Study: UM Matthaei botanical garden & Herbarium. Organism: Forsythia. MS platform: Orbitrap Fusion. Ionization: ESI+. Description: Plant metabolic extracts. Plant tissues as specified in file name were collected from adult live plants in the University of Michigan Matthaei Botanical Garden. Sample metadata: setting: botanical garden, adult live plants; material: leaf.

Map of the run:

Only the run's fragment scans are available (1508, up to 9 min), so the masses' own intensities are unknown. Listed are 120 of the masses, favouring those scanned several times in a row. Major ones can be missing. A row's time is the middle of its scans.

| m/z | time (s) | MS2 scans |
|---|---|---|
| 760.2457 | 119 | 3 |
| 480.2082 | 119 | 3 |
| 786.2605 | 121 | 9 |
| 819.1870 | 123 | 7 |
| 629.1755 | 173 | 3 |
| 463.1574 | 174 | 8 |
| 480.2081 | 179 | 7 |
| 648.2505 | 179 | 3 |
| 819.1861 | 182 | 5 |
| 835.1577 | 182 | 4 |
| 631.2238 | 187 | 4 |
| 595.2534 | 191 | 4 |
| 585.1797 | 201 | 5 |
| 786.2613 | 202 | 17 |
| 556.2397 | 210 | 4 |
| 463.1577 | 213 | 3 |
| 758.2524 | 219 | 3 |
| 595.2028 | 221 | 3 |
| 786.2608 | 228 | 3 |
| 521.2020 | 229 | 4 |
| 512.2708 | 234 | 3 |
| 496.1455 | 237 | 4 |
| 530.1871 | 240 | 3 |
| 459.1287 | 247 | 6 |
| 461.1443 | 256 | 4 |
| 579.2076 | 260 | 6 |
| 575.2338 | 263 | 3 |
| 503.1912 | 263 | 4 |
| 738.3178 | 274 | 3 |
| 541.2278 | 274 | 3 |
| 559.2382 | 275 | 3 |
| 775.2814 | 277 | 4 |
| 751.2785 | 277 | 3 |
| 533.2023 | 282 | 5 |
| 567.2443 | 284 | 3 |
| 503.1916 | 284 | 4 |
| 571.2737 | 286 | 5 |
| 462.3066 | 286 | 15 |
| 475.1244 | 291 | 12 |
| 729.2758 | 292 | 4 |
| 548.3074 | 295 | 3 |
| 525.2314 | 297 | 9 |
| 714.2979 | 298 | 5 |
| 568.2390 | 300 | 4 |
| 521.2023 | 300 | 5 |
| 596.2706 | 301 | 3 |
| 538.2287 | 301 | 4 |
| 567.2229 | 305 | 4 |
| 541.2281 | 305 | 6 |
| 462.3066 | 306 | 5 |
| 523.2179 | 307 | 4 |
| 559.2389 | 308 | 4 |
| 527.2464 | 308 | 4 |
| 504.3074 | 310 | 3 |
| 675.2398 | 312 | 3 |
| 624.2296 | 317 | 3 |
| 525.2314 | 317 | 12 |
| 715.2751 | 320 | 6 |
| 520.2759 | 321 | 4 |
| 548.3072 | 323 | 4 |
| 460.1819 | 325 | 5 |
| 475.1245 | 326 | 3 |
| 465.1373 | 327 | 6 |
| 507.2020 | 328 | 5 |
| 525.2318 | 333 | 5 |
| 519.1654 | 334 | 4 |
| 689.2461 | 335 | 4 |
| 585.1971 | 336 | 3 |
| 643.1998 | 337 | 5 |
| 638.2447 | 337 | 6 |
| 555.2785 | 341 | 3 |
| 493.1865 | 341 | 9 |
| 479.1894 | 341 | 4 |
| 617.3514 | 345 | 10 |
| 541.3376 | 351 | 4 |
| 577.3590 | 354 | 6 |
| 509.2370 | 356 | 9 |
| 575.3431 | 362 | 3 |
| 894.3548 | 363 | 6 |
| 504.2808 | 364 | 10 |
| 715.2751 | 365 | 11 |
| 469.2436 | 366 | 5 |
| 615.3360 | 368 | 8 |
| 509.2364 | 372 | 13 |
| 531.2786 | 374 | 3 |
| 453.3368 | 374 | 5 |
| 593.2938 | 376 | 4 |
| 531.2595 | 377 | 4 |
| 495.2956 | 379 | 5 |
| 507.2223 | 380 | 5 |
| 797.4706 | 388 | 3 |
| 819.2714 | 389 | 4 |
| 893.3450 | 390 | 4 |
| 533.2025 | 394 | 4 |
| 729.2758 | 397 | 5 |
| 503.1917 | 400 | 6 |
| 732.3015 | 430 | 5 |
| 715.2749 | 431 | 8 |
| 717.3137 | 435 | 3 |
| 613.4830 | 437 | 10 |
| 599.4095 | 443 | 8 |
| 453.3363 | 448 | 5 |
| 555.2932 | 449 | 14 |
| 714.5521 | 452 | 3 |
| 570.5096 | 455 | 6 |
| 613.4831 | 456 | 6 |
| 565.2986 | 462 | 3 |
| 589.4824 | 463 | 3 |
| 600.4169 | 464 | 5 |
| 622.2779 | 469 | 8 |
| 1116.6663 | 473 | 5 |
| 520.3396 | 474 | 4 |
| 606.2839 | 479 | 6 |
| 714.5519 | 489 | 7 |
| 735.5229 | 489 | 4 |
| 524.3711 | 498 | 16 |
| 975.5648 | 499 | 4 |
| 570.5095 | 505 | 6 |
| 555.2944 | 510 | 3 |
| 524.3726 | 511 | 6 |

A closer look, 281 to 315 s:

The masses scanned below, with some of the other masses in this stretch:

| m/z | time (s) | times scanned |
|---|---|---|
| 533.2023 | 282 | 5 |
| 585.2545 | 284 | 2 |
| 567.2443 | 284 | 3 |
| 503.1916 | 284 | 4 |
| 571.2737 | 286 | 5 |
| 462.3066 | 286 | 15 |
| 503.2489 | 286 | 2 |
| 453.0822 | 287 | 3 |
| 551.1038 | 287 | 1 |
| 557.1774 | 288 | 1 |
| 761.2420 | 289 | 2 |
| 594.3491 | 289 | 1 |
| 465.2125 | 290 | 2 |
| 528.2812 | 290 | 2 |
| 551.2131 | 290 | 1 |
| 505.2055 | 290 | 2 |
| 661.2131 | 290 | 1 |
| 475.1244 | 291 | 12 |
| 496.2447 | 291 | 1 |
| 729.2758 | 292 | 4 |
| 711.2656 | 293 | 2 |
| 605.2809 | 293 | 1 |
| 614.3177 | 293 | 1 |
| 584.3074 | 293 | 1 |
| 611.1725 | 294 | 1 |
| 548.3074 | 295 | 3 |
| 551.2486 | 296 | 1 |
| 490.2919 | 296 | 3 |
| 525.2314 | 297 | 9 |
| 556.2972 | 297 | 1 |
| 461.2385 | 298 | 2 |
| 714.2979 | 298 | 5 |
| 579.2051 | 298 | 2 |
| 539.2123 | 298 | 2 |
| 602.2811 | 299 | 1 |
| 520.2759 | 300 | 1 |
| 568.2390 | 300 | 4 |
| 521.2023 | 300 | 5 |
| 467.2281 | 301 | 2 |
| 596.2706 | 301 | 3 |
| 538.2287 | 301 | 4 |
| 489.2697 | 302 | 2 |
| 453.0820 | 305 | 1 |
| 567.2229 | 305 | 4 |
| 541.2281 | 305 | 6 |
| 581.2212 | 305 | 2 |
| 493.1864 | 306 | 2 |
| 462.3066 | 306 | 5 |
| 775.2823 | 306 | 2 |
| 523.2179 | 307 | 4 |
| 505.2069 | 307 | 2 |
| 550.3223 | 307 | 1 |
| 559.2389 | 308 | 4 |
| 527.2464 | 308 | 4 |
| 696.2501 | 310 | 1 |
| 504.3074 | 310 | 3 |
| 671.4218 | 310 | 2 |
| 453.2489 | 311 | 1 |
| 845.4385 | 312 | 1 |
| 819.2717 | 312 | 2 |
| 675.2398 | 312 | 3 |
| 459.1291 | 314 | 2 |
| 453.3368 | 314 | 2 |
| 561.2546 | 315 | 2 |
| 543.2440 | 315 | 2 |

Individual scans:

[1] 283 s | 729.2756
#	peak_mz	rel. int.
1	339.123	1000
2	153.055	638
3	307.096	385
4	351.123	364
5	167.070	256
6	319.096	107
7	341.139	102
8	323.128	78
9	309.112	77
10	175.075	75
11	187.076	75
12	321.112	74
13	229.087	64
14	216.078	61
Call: The ion is C37H45O15+.
Fragment ions: 153.055 C8H9O3+; 167.070 C9H11O3+; 175.075 C11H11O2+; 187.076 C12H11O2+; 229.087 C14H13O3+; 307.096 C19H15O4+; 319.096 C20H15O4+; 321.112 C20H17O4+; 323.128 C20H19O4+; 339.123 C20H19O5+; 341.139 C20H21O5+; 351.123 C21H19O5+

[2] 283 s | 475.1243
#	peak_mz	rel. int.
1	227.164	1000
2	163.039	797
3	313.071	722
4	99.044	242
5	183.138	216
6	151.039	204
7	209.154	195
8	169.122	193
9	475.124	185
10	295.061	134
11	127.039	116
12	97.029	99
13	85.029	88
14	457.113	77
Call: Likely formula C23H22O11 ([M+H]+, ion C23H23O11+).
Fragment ions: 85.029 C4H5O2+; 97.029 C5H5O2+; 99.044 C5H7O2+; 127.039 C6H7O3+; 151.039 C8H7O3+; 163.039 C9H7O3+; 295.061 C17H11O5+ (loss of C6H12O6); 313.071 C17H13O6+ (loss of C6H10O5); 457.113 C23H21O10+ (loss of H2O); 475.124 C23H23O11+ (precursor)

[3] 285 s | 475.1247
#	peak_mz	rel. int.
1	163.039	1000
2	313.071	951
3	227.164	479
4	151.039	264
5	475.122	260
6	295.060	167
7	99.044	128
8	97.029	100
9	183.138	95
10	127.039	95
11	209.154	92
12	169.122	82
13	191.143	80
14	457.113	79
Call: Ion formula probably C23H23O11+.
Fragment ions: 97.029 C5H5O2+; 99.044 C5H7O2+; 127.039 C6H7O3+; 151.039 C8H7O3+; 163.039 C9H7O3+; 295.060 C17H11O5+ (loss of C6H12O6); 313.071 C17H13O6+ (loss of C6H10O5); 457.113 C23H21O10+ (loss of H2O); 475.122 C23H23O11+ (precursor)

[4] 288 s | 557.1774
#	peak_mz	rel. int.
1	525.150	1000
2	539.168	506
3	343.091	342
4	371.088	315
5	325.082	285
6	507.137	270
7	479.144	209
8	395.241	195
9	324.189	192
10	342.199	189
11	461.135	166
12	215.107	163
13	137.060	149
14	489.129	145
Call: Neutral losses: H2O to 539.168.

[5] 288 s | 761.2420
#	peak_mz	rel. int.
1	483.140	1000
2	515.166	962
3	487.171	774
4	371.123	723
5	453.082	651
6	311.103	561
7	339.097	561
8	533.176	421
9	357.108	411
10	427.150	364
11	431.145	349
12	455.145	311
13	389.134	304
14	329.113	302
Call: No annotation.

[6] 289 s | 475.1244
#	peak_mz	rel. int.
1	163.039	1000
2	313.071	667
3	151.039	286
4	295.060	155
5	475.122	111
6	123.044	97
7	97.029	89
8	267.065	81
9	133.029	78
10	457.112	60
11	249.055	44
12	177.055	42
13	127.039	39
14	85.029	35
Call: Ion formula probably C23H23O11+.
Fragment ions: 97.029 C5H5O2+; 123.044 C7H7O2+; 133.029 C8H5O2+; 151.039 C8H7O3+; 163.039 C9H7O3+; 177.055 C10H9O3+; 249.055 C16H9O3+; 267.065 C16H11O4+; 295.060 C17H11O5+ (loss of C6H12O6); 313.071 C17H13O6+ (loss of C6H10O5); 475.122 C23H23O11+ (precursor)

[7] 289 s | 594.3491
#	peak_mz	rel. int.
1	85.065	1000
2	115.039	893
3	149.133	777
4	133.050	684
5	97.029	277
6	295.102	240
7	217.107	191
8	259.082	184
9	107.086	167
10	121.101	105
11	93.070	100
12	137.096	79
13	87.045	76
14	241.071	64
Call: Ion formula probably C28H52NO12+.
Fragment ions: 85.065 C5H9O+; 87.045 C4H7O2+; 93.070 C7H9+; 97.029 C5H5O2+; 107.086 C8H11+; 115.039 C5H7O3+; 121.101 C9H13+; 133.050 C5H9O4+; 137.096 C9H13O+; 149.133 C11H17+; 217.107 C10H17O5+; 241.071 C11H13O6+; 259.082 C11H15O7+; 295.102 C11H19O9+

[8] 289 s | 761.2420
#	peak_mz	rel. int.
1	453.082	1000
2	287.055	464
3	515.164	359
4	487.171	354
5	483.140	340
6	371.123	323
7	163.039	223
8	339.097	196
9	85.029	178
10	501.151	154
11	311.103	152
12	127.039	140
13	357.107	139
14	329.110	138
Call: Fragments with one fitting formula: 85.029 C4H5O2+.

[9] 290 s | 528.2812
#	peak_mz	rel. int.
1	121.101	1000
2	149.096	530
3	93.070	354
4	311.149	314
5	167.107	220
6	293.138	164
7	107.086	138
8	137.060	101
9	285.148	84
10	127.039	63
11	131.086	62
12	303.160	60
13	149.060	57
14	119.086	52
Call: Likely formula C26H38O10 ([M+NH4]+, ion C26H42NO10+).
Fragment ions: 93.070 C7H9+; 107.086 C8H11+; 119.086 C9H11+; 121.101 C9H13+; 127.039 C6H7O3+; 131.086 C10H11+; 137.060 C8H9O2+; 149.060 C9H9O2+; 149.096 C10H13O+; 167.107 C10H15O2+; 285.148 C18H21O3+; 293.138 C16H21O5+; 303.160 C18H23O4+; 311.149 C16H23O6+

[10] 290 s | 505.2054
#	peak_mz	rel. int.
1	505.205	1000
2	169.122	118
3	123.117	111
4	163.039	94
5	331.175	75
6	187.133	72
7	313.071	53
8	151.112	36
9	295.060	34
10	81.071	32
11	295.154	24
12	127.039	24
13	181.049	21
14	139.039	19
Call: Fragments with one fitting formula: 127.039 C6H7O3+, 123.117 C9H15+, 81.071 C6H9+.

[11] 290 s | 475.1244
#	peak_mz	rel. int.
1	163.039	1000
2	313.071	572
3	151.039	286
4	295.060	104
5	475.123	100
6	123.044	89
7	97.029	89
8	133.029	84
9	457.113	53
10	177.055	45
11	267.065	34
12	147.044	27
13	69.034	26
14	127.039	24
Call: Ion formula probably C23H23O11+.
Fragment ions: 97.029 C5H5O2+; 123.044 C7H7O2+; 133.029 C8H5O2+; 151.039 C8H7O3+; 163.039 C9H7O3+; 177.055 C10H9O3+; 295.060 C17H11O5+ (loss of C6H12O6); 313.071 C17H13O6+ (loss of C6H10O5); 457.113 C23H21O10+ (loss of H2O); 475.123 C23H23O11+ (precursor)

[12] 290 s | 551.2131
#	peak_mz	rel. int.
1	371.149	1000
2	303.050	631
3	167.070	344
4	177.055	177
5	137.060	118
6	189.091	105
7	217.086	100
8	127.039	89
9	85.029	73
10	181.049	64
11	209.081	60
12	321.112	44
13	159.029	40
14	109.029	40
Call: Ion formula probably C27H35O12+.
Fragment ions: 85.029 C4H5O2+; 109.029 C6H5O2+; 127.039 C6H7O3+; 137.060 C8H9O2+; 159.029 C6H7O5+; 167.070 C9H11O3+; 177.055 C10H9O3+; 181.049 C9H9O4+; 189.091 C12H13O2+; 209.081 C11H13O4+; 217.086 C13H13O3+; 303.050 C15H11O7+; 371.149 C21H23O6+ (loss of C6H12O6)

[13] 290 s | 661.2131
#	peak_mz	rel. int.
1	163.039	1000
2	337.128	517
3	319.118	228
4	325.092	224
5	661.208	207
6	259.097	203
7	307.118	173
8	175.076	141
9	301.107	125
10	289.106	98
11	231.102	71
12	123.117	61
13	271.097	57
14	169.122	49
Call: Ion formula probably C32H37O15+.
Fragment ions: 123.117 C9H15+; 163.039 C9H7O3+; 169.122 C10H17O2+; 175.076 C11H11O2+; 231.102 C14H15O3+; 259.097 C15H15O4+; 271.097 C16H15O4+; 301.107 C17H17O5+; 307.118 C16H19O6+; 319.118 C17H19O6+; 325.092 C15H17O8+; 337.128 C17H21O7+; 661.208 C32H37O15+ (precursor)

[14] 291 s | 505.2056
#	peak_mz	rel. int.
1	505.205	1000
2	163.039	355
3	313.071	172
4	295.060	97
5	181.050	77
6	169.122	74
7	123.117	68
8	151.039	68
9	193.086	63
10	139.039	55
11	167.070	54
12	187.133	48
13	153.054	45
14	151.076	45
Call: Fragments with one fitting formula: 123.117 C9H15+.

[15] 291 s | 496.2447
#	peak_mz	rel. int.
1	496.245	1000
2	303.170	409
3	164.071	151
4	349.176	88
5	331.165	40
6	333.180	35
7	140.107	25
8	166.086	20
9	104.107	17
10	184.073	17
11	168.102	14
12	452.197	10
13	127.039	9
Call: Likely formula C27H33N3O6 ([M+H]+, ion C27H34N3O6+).
Ranked candidates for C27H33N3O6 [M+H]+: NC(Cc1ccccc1)C(=O)NC(COC(=O)c1ccccc1)C(=O)NC(C(=O)O)C1CCCCC1 0.10; CC(C)CC1NC(=O)C(C)OC(=O)C(Cc2ccccc2)NC(=O)C(Cc2ccc(O)cc2)NC1=O (in silico) 0.03; not listed 0.87
Fragment ions: 104.107 C5H14NO+; 140.107 C8H14NO+; 164.071 C9H10NO2+; 166.086 C9H12NO2+; 303.170 C17H23N2O3+ (loss of C10H11NO3); 331.165 C18H23N2O4+ (loss of C9H11NO2); 349.176 C18H25N2O5+ (loss of C9H9NO); 496.245 C27H34N3O6+ (precursor)

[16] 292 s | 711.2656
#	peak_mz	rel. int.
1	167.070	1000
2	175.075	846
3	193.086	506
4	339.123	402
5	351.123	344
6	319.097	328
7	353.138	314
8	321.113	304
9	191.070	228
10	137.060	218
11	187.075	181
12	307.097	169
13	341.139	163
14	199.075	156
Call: Ion formula probably C37H43O14+.
Fragment ions: 137.060 C8H9O2+; 167.070 C9H11O3+; 175.075 C11H11O2+; 187.075 C12H11O2+; 191.070 C11H11O3+; 193.086 C11H13O3+; 199.075 C13H11O2+; 307.097 C19H15O4+; 319.097 C20H15O4+; 321.113 C20H17O4+; 339.123 C20H19O5+; 341.139 C20H21O5+; 351.123 C21H19O5+; 353.138 C21H21O5+

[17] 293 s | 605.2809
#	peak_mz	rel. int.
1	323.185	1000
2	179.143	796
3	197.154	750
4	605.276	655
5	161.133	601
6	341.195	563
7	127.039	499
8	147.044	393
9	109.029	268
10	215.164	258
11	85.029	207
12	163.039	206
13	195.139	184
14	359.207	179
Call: Fragments with one fitting formula: 161.133 C12H17+, 127.039 C6H7O3+, 109.029 C6H5O2+, 85.029 C4H5O2+.

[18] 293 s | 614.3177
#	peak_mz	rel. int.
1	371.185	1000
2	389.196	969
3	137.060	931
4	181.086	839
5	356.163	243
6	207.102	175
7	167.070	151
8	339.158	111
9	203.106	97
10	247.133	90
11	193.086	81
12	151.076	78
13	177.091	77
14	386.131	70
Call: Likely formula C30H44O12 ([M+NH4]+, ion C30H48NO12+).
Ranked candidates for C30H44O12 [M+NH4]+: CCCC(=O)OC1CC(C)=CC2OC(O)C3(C)OC23C(OC(C)=O)C2C(C)C(O)CC(OC(C)=O)C2(C)C1OC(C)=O 0.29; CCCC(=O)OC1CC(C)=CC2OC(=O)C(C)C2(O)C(OC(C)=O)C2C(C)C(O)CC(OC(C)=O)C2(C)C1OC(C)=O 0.29; not listed 0.42
Fragment ions: 137.060 C8H9O2+; 151.076 C9H11O2+; 167.070 C9H11O3+; 177.091 C11H13O2+; 181.086 C10H13O3+; 193.086 C11H13O3+; 207.102 C12H15O3+; 247.133 C15H19O3+; 386.131 C13H24NO12+; 389.196 C22H29O6+

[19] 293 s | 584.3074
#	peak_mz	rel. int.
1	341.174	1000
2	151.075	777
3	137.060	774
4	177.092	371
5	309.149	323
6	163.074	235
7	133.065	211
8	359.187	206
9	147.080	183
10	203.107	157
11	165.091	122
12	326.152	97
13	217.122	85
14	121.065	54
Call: Ion formula probably C29H46NO11+.
Fragment ions: 121.065 C8H9O+; 133.065 C9H9O+; 137.060 C8H9O2+; 147.080 C10H11O+; 151.075 C9H11O2+; 165.091 C10H13O2+; 177.092 C11H13O2+; 203.107 C13H15O2+; 217.122 C14H17O2+; 309.149 C20H21O3+; 359.187 C21H27O5+

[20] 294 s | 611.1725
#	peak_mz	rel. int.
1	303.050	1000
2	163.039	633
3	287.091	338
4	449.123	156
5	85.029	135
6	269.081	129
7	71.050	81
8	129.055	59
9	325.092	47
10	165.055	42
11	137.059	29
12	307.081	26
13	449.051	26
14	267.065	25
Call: Ion formula probably C29H32NaO13+. This ion alone may not settle the call.
Fragment ions: 71.050 C4H7O+; 85.029 C4H5O2+; 129.055 C6H9O3+; 163.039 C9H7O3+; 165.055 C9H9O3+; 269.081 C16H13O4+; 287.091 C16H15O5+; 303.050 C15H11O7+; 325.092 C15H17O8+; 449.123 C23H22NaO8+ (loss of C6H10O5)

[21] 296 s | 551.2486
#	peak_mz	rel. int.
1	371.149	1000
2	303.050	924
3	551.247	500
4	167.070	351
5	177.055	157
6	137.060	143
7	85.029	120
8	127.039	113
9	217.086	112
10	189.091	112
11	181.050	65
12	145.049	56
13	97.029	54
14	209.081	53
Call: Ion formula probably C28H39O11+.
Fragment ions: 85.029 C4H5O2+; 97.029 C5H5O2+; 127.039 C6H7O3+; 137.060 C8H9O2+; 145.049 C6H9O4+; 167.070 C9H11O3+; 177.055 C10H9O3+; 181.050 C9H9O4+; 189.091 C12H13O2+; 209.081 C11H13O4+; 217.086 C13H13O3+; 303.050 C15H11O7+; 371.149 C21H23O6+ (loss of C7H16O5); 551.247 C28H39O11+ (precursor)

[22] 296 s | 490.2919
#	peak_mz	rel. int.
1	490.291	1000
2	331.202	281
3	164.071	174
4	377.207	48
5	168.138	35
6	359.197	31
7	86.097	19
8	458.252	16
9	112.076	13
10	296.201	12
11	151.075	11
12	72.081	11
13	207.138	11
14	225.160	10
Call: Ranked ion formulas (unconfirmed): C26H40N3O6+ 0.41. Fragments with one fitting formula: 86.097 C5H12N+.

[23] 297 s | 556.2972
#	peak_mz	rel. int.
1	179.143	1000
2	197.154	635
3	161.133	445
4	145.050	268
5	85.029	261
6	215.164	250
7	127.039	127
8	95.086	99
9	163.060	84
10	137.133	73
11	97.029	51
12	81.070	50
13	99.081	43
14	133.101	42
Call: Likely formula C24H42O13 ([M+NH4]+, ion C24H46NO13+). Class: Fatty Acyls.
Fragment ions: 81.070 C6H9+; 85.029 C4H5O2+; 95.086 C7H11+; 97.029 C5H5O2+; 99.081 C6H11O+; 127.039 C6H7O3+; 133.101 C10H13+; 137.133 C10H17+; 145.050 C6H9O4+; 161.133 C12H17+; 163.060 C6H11O5+; 179.143 C12H19O+; 197.154 C12H21O2+; 215.164 C12H23O3+

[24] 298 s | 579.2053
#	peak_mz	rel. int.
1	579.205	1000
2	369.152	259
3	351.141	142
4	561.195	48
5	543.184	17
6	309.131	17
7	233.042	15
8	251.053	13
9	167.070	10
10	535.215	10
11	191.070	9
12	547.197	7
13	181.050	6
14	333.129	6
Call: Likely formula C26H36O13 ([M+Na]+, ion C26H36NaO13+).
Fragment ions: 233.042 C10H10NaO5+; 251.053 C10H12NaO6+; 309.131 C14H22NaO6+; 351.141 C16H24NaO7+; 369.152 C16H26NaO8+; 561.195 C26H34NaO12+ (loss of H2O); 579.205 C26H36NaO13+ (precursor)

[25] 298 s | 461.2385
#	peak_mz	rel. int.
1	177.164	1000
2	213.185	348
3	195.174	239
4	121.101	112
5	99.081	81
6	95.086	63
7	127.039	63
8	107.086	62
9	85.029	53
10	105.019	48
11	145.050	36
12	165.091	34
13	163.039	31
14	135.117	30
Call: The ion is C22H37O10+.
Fragment ions: 85.029 C4H5O2+; 95.086 C7H11+; 99.081 C6H11O+; 105.019 C3H5O4+; 107.086 C8H11+; 121.101 C9H13+; 127.039 C6H7O3+; 177.164 C13H21+; 195.174 C13H23O+; 213.185 C13H25O2+

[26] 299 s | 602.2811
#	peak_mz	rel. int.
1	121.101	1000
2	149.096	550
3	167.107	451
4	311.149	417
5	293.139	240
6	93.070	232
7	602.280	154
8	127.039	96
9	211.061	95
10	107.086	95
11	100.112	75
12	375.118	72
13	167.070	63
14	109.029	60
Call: Likely formula C28H40O13 ([M+NH4]+, ion C28H44NO13+).
Fragment ions: 93.070 C7H9+; 107.086 C8H11+; 109.029 C6H5O2+; 121.101 C9H13+; 127.039 C6H7O3+; 149.096 C10H13O+; 167.070 C9H11O3+; 167.107 C10H15O2+; 211.061 C10H11O5+; 293.139 C16H21O5+; 311.149 C16H23O6+; 602.280 C28H44NO13+ (precursor)

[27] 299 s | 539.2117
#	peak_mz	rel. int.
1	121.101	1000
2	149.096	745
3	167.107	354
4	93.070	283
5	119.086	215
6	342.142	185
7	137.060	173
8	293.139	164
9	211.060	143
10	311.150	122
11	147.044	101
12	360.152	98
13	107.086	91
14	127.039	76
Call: The ion is C26H35O12+.
Fragment ions: 93.070 C7H9+; 107.086 C8H11+; 119.086 C9H11+; 121.101 C9H13+; 127.039 C6H7O3+; 137.060 C8H9O2+; 147.044 C9H7O2+; 149.096 C10H13O+; 167.107 C10H15O2+; 211.060 C10H11O5+; 293.139 C16H21O5+; 311.150 C16H23O6+

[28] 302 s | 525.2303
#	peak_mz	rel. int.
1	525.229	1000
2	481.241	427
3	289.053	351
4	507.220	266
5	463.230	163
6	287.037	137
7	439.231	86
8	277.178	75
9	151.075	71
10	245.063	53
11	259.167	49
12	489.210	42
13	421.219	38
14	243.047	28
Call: Likely formula C24H38O11 ([M+Na]+, ion C24H38NaO11+).
Fragment ions: 151.075 C9H11O2+; 243.047 C8H12NaO7+; 259.167 C15H24NaO2+; 277.178 C15H26NaO3+; 287.037 C9H12NaO9+; 289.053 C9H14NaO9+; 439.231 C21H36NaO8+ (loss of C3H2O3); 463.230 C23H36NaO8+ (loss of CH2O3); 481.241 C23H38NaO9+ (loss of CO2); 507.220 C24H36NaO10+ (loss of H2O); 525.229 C24H38NaO11+ (precursor)

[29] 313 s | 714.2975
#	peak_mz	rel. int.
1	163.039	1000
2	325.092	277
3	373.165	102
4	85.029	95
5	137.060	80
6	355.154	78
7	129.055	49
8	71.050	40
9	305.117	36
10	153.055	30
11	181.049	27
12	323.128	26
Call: Likely formula C33H44O16 ([M+NH4]+, ion C33H48NO16+).
Fragment ions: 85.029 C4H5O2+; 129.055 C6H9O3+; 137.060 C8H9O2+; 163.039 C9H7O3+; 325.092 C15H17O8+; 355.154 C21H23O5+; 373.165 C21H25O6+

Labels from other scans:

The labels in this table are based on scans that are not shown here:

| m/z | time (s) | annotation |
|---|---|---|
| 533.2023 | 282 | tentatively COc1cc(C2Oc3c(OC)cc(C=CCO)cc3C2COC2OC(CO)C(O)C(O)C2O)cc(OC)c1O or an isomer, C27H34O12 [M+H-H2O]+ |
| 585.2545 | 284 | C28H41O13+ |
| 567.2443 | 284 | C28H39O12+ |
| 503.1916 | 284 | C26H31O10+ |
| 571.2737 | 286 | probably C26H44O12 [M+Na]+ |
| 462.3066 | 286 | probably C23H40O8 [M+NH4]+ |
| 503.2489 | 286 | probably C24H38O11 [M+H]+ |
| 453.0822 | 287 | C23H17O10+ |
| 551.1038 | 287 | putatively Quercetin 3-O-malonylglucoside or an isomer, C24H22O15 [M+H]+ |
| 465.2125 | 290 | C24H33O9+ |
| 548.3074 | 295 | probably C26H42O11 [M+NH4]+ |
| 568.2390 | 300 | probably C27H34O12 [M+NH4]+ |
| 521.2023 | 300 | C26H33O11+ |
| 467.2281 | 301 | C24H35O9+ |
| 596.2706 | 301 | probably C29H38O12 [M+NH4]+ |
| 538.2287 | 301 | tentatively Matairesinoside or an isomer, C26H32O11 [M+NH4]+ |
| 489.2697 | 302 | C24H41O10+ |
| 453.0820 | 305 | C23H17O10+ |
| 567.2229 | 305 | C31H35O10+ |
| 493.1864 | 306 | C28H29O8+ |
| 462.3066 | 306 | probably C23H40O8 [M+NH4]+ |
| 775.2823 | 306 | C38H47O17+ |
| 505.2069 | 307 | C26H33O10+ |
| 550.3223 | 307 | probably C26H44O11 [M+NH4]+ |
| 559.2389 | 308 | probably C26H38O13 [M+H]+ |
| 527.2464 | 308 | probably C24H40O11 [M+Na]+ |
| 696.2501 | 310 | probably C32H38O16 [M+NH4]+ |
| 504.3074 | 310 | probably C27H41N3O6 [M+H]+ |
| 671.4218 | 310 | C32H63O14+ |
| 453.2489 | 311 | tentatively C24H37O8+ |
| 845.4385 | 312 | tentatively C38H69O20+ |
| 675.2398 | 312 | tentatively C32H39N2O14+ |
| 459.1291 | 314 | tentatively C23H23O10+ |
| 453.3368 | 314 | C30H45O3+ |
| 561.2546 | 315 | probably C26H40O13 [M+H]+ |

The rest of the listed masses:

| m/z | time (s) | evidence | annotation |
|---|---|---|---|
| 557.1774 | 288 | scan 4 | no label |
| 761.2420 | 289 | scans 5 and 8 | no label |
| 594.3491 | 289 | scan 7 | tentatively C28H52NO12+ |
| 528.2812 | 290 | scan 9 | probably C26H38O10 [M+NH4]+ |
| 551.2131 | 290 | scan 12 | tentatively C27H35O12+ |
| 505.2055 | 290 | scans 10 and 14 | no label |
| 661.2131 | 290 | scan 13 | tentatively C32H37O15+ |
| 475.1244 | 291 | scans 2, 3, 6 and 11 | probably C23H22O11 [M+H]+ |
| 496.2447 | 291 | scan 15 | probably C27H33N3O6 [M+H]+ |
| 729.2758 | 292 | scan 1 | C37H45O15+ |
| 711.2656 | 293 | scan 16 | tentatively C37H43O14+ |
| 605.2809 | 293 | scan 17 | no label |
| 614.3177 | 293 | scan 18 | probably C30H44O12 [M+NH4]+ |
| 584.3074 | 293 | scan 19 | tentatively C29H46NO11+ |
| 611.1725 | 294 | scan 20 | tentatively C29H32NaO13+ |
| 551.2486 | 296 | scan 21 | tentatively C28H39O11+ |
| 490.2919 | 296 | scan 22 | no label |
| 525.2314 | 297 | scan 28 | probably C24H38O11 [M+Na]+ |
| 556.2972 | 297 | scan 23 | probably C24H42O13 [M+NH4]+ |
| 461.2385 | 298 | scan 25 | C22H37O10+ |
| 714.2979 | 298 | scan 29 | probably C33H44O16 [M+NH4]+ |
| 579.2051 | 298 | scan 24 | probably C26H36O13 [M+Na]+ |
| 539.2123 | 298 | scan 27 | C26H35O12+ |
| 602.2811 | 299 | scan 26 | probably C28H40O13 [M+NH4]+ |
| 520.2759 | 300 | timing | probably [M+NH4]+ of the molecule that gives 525.2314 (C24H38O11) |
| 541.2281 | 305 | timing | probably [M+H-H2O]+ of the molecule that gives 559.2389 (C26H38O13) |
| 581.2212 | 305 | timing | probably [M+Na]+ of the molecule that gives 559.2389 (C26H38O13) |
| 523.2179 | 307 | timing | probably [M+H-2H2O]+ of the molecule that gives 559.2389 (C26H38O13) |
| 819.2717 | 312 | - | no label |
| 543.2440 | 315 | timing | probably [M+H-H2O]+ of the molecule that gives 561.2546 (C26H40O13) |

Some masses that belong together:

- At 297 s, 2 masses probably come from one molecule, C24H38O11: 525.2314 [M+Na]+ and 520.2759 [M+NH4]+.
- At 308 s, 4 masses probably come from one molecule, C26H38O13: 559.2389 [M+H]+, 581.2212 [M+Na]+, 541.2281 [M+H-H2O]+ and 523.2179 [M+H-2H2O]+.
- At 315 s, 2 masses probably come from one molecule, C26H40O13: 561.2546 [M+H]+ and 543.2440 [M+H-H2O]+.